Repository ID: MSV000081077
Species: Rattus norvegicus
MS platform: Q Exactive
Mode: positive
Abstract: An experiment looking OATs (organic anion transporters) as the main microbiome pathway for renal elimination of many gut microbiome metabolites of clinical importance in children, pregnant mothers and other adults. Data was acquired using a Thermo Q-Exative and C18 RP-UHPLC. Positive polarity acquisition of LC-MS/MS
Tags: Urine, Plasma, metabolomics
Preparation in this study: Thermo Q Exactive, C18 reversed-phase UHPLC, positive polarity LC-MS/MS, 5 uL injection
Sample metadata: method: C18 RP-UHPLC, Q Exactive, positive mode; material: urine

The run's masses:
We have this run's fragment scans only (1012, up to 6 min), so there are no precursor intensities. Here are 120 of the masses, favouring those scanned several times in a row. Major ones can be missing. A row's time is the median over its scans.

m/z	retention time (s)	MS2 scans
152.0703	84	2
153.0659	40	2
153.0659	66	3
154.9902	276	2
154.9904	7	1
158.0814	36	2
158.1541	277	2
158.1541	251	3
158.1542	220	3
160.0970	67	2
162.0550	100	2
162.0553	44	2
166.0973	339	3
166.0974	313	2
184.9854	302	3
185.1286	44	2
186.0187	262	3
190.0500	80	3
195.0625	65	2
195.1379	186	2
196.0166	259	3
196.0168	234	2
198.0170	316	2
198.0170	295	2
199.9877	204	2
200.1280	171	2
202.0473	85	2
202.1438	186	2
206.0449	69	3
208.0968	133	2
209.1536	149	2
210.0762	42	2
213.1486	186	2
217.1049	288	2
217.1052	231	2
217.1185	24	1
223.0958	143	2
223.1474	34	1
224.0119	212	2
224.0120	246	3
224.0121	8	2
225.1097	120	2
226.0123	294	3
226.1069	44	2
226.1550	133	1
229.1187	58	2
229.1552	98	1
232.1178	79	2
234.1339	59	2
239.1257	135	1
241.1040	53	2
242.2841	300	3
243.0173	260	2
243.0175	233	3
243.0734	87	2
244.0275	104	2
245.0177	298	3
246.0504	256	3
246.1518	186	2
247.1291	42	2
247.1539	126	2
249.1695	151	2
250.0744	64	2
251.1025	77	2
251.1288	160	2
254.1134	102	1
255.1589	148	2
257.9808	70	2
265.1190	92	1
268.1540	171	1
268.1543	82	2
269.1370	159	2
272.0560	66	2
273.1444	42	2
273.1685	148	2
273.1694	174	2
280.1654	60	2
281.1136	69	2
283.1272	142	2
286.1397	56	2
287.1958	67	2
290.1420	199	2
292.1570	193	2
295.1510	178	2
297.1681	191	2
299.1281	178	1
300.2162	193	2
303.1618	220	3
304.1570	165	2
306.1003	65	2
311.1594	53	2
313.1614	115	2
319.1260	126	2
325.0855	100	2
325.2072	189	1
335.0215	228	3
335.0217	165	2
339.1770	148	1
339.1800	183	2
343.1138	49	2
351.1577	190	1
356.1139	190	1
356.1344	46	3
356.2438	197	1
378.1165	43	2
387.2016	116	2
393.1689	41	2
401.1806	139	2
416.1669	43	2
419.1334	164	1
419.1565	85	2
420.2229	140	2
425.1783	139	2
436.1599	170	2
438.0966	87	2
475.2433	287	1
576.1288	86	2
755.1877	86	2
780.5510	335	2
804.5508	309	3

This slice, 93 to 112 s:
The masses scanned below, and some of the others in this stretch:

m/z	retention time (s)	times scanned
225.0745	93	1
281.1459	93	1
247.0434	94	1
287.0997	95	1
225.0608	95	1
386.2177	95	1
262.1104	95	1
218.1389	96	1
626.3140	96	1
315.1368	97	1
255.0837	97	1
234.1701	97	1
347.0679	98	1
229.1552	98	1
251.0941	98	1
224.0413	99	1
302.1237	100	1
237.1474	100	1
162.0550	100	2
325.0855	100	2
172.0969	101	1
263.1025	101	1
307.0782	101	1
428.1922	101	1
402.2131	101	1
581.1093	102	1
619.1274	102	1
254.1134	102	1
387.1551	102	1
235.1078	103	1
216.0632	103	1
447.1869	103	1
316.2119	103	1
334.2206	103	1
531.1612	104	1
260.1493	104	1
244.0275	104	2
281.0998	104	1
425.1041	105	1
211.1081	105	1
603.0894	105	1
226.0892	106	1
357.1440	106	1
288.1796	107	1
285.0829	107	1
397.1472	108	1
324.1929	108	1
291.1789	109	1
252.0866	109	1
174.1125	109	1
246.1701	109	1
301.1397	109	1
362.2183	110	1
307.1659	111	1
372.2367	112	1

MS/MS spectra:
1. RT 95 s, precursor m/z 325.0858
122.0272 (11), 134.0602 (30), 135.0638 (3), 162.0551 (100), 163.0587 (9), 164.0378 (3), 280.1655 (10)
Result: C14H17N2O5S+; most likely C14H16N2O5S as [M+H]+. No structure assigned.
Annotated peaks:
  122.0272 = C3H8NO2S+
  134.0602 = C8H8NO+
  162.0551 = C9H8NO2+

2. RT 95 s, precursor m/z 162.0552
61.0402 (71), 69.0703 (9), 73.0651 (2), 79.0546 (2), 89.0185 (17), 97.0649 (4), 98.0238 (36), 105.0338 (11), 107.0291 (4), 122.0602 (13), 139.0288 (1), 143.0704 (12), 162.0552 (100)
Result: Ion formula C9H8NO2+; adduct and structure open. Another ion of the same compound would help confirm this.

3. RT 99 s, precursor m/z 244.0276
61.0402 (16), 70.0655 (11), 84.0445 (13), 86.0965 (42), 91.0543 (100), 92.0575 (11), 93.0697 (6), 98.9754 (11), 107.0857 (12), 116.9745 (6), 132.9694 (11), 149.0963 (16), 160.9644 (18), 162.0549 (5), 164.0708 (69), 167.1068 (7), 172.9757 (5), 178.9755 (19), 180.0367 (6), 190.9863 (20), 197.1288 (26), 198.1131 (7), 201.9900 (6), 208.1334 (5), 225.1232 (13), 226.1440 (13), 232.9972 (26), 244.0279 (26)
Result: Losses from the precursor: SO3 to 164.0708. By mass alone: 93.0697 C7H9+, 91.0543 C7H7+, 84.0445 C4H6NO+, 70.0655 C4H8N+. Possible markers: 91.0543 (benzyl or tropylium). No formula scored well. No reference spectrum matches.

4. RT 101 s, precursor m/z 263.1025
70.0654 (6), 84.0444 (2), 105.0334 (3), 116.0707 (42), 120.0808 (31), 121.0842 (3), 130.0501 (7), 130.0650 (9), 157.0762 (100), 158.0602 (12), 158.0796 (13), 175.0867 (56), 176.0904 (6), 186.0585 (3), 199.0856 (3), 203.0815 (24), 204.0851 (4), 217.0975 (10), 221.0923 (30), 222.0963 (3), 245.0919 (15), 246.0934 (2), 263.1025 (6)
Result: Ion formula C13H15N2O4+; adduct and structure open.
Annotated peaks:
  70.0654 = C4H8N+
  116.0707 = C5H10NO2+
  120.0808 = C8H10N+
  130.0501 = C5H8NO3+
  130.0650 = C9H8N+
  157.0762 = C10H9N2+
  158.0602 = C10H8NO+
  175.0867 = C10H11N2O+ (loss of C3H4O3)
  203.0815 = C11H11N2O2+ (loss of C2H4O2)
  217.0975 = C12H13N2O2+ (loss of CH2O2)
  221.0923 = C11H13N2O3+ (loss of C2H2O)
  245.0919 = C13H13N2O3+ (loss of H2O)
  263.1025 = precursor

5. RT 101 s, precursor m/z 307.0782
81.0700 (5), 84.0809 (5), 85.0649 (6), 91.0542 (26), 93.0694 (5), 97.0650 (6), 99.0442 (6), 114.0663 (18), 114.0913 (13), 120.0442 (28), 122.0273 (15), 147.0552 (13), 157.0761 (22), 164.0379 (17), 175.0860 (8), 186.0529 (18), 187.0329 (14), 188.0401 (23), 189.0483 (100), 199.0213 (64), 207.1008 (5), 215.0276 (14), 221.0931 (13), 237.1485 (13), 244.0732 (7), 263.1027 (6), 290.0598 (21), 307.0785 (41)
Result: Ion formula probably C13H16NaO7+. A better scan would help confirm this. Some main peaks are unassigned, so the spectrum may be mixed.

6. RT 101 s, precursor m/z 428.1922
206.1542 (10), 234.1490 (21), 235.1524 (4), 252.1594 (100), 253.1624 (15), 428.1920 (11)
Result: Ion formula probably C20H30NO9+.
Annotated peaks:
  206.1542 = C13H20NO+
  234.1490 = C14H20NO2+
  252.1594 = C14H22NO3+
  428.1920 = precursor

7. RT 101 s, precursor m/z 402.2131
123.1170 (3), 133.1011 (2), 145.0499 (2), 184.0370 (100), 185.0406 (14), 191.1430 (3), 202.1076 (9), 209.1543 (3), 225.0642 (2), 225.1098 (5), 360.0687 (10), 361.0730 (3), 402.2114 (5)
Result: Ion formula C19H32NO8+; adduct and structure open. A better scan would help confirm this.
Annotated peaks:
  184.0370 = C8H8O5+•
  202.1076 = C9H16NO4+
  402.2114 = precursor

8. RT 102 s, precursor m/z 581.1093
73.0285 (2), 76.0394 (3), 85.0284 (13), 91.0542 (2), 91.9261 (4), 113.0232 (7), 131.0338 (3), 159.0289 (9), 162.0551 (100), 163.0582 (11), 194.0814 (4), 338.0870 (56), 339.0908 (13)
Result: By mass alone: 113.0232 C5H5O3+, 85.0284 C4H5O2+. No formula scored well. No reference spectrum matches.

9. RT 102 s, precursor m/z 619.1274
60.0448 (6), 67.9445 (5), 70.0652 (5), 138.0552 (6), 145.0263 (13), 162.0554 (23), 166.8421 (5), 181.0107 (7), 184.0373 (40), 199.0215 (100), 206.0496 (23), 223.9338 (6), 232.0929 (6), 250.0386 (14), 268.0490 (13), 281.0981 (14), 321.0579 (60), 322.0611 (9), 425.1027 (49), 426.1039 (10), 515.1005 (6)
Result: Ion formula probably C26H28NaO16+. A better scan would help confirm this.
Annotated peaks:
  145.0263 = C7H6NaO2+
  181.0107 = C6H6NaO5+
  184.0373 = C8H8O5+•
  199.0215 = C6H8NaO6+
  268.0490 = C17H9NaO2+•
  321.0579 = C13H14NaO8+
  515.1005 = C19H24NaO15+

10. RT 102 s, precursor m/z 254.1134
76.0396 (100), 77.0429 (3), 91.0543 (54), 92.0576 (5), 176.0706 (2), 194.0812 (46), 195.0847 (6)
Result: The ion is best explained as C11H16N3O4+.
Annotated peaks:
  76.0396 = C2H6NO2+
  91.0543 = C7H7+
  194.0812 = C10H12NO3+ (loss of CH4N2O)

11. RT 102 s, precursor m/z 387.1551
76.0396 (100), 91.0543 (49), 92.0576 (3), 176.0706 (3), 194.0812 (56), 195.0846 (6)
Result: Ion formula C20H23N2O6+; adduct and structure open.
Annotated peaks:
  76.0396 = C2H6NO2+
  91.0543 = C7H7+
  194.0812 = C10H12NO3+

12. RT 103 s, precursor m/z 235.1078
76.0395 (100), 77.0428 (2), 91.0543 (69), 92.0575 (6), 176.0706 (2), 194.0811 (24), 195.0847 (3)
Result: Ion formula C12H15N2O3+; adduct and structure open. Likely class: Carboxylic acids and derivatives.
Annotated peaks:
  76.0395 = C2H6NO2+
  91.0543 = C7H7+
  194.0811 = C10H12NO3+ (loss of C2H3N)

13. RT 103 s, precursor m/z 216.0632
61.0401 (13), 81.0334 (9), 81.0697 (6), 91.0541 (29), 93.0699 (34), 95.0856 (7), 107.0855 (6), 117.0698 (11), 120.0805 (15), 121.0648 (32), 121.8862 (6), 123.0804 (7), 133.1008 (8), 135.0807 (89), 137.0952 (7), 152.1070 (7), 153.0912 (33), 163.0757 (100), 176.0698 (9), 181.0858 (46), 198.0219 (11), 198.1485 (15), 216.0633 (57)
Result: Likely Phenylacetylglycine, O=C(O)CNC(=O)Cc1ccccc1 (C10H11NO3, [M+Na]+). Another ion of the same compound would help confirm this.
Annotated peaks:
  81.0334 = C5H5O+
  81.0697 = C6H9+
  91.0541 = C7H7+ benzyl/tropylium
  93.0699 = C7H9+
  95.0856 = C7H11+
  107.0855 = C8H11+
  117.0698 = C9H9+ (loss of CH2NNaO3)
  120.0805 = C8H10N+ (loss of C2HNaO3)
  121.0648 = C8H9O+ (loss of C2H2NNaO2)
  123.0804 = C8H11O+ (loss of C2NNaO2)
  135.0807 = C9H11O+ (loss of CNNaO2)
  163.0757 = C10H11O2+ (loss of NNaO)
  176.0698 = C10H10NO2+ (loss of HNaO)
  216.0633 = precursor

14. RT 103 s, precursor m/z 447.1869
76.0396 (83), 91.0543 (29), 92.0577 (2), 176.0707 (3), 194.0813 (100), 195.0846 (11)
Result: By mass alone: 91.0543 C7H7+, 76.0396 C2H6NO2+. Possible markers: 91.0543 (benzyl or tropylium). No formula scored well. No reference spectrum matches.

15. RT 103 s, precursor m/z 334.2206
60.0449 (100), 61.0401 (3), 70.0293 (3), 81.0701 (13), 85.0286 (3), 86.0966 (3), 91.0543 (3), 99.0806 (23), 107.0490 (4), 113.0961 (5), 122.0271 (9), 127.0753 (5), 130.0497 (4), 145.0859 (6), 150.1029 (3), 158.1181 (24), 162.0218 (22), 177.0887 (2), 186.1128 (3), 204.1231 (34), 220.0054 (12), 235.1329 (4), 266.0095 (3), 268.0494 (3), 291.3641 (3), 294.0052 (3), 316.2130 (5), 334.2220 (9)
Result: By mass alone: 99.0806 C6H11O+, 81.0701 C6H9+, 60.0449 C2H6NO+. No formula scored well. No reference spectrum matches.

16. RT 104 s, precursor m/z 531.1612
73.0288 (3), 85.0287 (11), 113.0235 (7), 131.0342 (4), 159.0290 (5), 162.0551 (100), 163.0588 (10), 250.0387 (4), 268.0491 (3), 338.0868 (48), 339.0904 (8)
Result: By mass alone: 113.0235 C5H5O3+, 85.0287 C4H5O2+. Candidate ion formulas, none certain: C25H27N2O11+ 0.38. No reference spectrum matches.

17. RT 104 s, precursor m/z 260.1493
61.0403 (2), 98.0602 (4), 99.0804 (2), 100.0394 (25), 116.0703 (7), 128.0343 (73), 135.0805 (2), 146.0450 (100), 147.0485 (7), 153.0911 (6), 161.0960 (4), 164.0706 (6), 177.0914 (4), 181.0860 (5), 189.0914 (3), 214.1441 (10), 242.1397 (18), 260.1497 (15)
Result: C12H22NO5+; most likely C12H21NO5 as [M+H]+. No structure assigned.
Annotated peaks:
  98.0602 = C5H8NO+
  100.0394 = C4H6NO2+
  116.0703 = C5H10NO2+
  128.0343 = C5H6NO3+
  146.0450 = C5H8NO4+
  153.0911 = C9H13O2+
  161.0960 = C11H13O+
  164.0706 = C9H10NO2+
  177.0914 = C11H13O2+
  181.0860 = C10H13O3+
  214.1441 = C11H20NO3+ (loss of CH2O2)
  242.1397 = C12H20NO4+ (loss of H2O)
  260.1497 = precursor

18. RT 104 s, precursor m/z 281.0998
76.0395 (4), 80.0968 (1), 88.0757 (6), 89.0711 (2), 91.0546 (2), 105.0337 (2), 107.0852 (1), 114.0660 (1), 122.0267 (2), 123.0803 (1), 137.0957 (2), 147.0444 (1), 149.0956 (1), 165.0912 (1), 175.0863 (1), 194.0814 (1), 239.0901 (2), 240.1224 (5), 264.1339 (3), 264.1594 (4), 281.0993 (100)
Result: Losses from the precursor: C2H2O to 239.0901. By mass alone: 114.0660 C4H8N3O+, 107.0852 C8H11+, 91.0546 C7H7+, 89.0711 C3H9N2O+, 88.0757 C4H10NO+, 76.0395 C2H6NO2+. Possible markers: 91.0546 (benzyl or tropylium). No formula scored well. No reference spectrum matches.

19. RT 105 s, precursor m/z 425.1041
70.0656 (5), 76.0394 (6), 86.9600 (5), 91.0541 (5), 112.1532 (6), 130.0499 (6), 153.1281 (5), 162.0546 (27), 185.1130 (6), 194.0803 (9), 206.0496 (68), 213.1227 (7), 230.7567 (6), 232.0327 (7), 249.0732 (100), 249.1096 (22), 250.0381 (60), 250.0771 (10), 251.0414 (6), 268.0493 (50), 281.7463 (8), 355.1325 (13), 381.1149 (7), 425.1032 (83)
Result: Losses from the precursor: C6H8O6 to 249.0732. By mass alone: 153.1281 C10H17O+, 130.0499 C5H8NO3+, 91.0541 C7H7+, 76.0394 C2H6NO2+, 70.0656 C4H8N+. No formula scored well. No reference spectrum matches.

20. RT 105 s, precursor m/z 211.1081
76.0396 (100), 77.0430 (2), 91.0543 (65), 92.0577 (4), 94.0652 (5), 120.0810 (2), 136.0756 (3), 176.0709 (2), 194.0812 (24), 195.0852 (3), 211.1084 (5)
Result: Appears at about the same time as scan 13, and together they fit one molecule, C10H11NO3, as [M+Na]+ there and [M+NH4]+ here. Likely Phenylacetylglycine, O=C(O)CNC(=O)Cc1ccccc1 (C10H11NO3, [M+NH4]+).
Chance of each structure for C10H11NO3 [M+NH4]+:
  Phenylacetylglycine, O=C(O)CNC(=O)Cc1ccccc1 (90%)
  not listed (10%)
Annotated peaks:
  76.0396 = C2H6NO2+
  91.0543 = C7H7+ benzyl/tropylium
  94.0652 = C6H8N+
  194.0812 = C10H12NO3+ (loss of NH3)
  211.1084 = precursor

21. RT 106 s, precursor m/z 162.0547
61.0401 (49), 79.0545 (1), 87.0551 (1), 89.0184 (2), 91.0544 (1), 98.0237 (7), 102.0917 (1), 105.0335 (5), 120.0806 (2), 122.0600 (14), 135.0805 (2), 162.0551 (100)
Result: Ion formula C9H8NO2+; adduct and structure open. Another ion of the same compound would help confirm this.

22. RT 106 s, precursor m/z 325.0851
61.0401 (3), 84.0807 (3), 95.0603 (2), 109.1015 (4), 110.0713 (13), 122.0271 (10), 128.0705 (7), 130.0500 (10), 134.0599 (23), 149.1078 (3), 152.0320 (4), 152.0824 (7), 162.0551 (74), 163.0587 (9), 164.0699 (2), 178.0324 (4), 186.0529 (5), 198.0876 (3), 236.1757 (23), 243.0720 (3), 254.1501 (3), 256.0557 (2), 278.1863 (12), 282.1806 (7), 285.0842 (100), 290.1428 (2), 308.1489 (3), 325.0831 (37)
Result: Ion formula C14H17N2O5S+; adduct and structure open. A better scan would help confirm this.

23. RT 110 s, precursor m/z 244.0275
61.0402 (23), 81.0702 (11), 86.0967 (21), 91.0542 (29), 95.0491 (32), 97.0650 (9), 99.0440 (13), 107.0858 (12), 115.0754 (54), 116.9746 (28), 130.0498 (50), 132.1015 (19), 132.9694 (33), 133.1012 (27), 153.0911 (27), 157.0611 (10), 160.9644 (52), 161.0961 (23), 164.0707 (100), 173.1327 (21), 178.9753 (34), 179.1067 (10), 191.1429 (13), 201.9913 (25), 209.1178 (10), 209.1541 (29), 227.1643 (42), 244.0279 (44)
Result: Losses from the precursor: SO3 to 164.0707. By mass alone: 130.0498 C5H8NO3+, 97.0650 C6H9O+, 91.0542 C7H7+, 81.0702 C6H9+. Possible markers: 91.0542 (benzyl or tropylium). No formula scored well. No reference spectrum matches.

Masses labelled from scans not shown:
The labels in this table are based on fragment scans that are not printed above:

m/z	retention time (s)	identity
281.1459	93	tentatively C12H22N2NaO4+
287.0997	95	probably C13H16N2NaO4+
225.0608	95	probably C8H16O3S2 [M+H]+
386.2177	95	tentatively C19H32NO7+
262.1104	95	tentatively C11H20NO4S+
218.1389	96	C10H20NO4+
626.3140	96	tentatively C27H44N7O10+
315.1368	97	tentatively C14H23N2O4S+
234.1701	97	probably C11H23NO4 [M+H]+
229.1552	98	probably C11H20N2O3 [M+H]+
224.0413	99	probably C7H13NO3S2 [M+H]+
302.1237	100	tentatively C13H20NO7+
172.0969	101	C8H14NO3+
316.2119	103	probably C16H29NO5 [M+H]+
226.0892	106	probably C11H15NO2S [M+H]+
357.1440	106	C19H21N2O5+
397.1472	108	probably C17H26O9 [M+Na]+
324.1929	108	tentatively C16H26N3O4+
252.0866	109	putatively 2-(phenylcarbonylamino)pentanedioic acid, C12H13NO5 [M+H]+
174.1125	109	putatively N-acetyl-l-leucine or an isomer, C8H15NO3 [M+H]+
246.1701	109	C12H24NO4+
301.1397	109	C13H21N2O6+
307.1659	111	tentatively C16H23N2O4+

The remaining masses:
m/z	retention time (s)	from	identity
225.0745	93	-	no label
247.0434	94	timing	probably [M+Na]+ of the molecule that gives 225.0608 (C8H16O3S2)
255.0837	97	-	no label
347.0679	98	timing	probably [M+Na]+ of the molecule that gives 325.0855 (C14H16N2O5S)
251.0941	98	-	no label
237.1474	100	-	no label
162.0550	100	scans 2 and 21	probably C9H8NO2+
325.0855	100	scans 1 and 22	probably C14H16N2O5S [M+H]+
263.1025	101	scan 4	C13H15N2O4+
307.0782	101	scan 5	tentatively C13H16NaO7+ (the spectrum may be mixed)
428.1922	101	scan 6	tentatively C20H30NO9+
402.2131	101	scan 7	probably C19H32NO8+
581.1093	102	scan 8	no label
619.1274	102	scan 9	tentatively C26H28NaO16+
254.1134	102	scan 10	C11H16N3O4+
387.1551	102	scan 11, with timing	probably [2M+H]+ of the molecule that gives 211.1081 (likely Phenylacetylglycine)
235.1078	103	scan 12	C12H15N2O3+
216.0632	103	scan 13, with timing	probably [M+Na]+ of the molecule that gives 211.1081 (likely Phenylacetylglycine)
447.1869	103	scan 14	no label
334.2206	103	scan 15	no label
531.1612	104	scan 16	no label
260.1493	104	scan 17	probably C12H21NO5 [M+H]+
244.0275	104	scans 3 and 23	no label
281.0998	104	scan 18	no label
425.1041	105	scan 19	no label
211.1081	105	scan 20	likely Phenylacetylglycine, C10H11NO3 [M+NH4]+
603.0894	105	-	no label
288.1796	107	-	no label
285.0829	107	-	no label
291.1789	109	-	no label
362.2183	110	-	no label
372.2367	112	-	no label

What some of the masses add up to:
- At 95 s, 2 masses probably come from one molecule, C8H16O3S2: 225.0608 [M+H]+ and 247.0434 [M+Na]+.
- At 100 s, 2 masses probably come from one molecule, C14H16N2O5S: 325.0855 [M+H]+ and 347.0679 [M+Na]+.
- At 105 s, 3 masses probably come from one molecule, likely Phenylacetylglycine (C10H11NO3): 211.1081 [M+NH4]+, 216.0632 [M+Na]+ and 387.1551 [2M+H]+.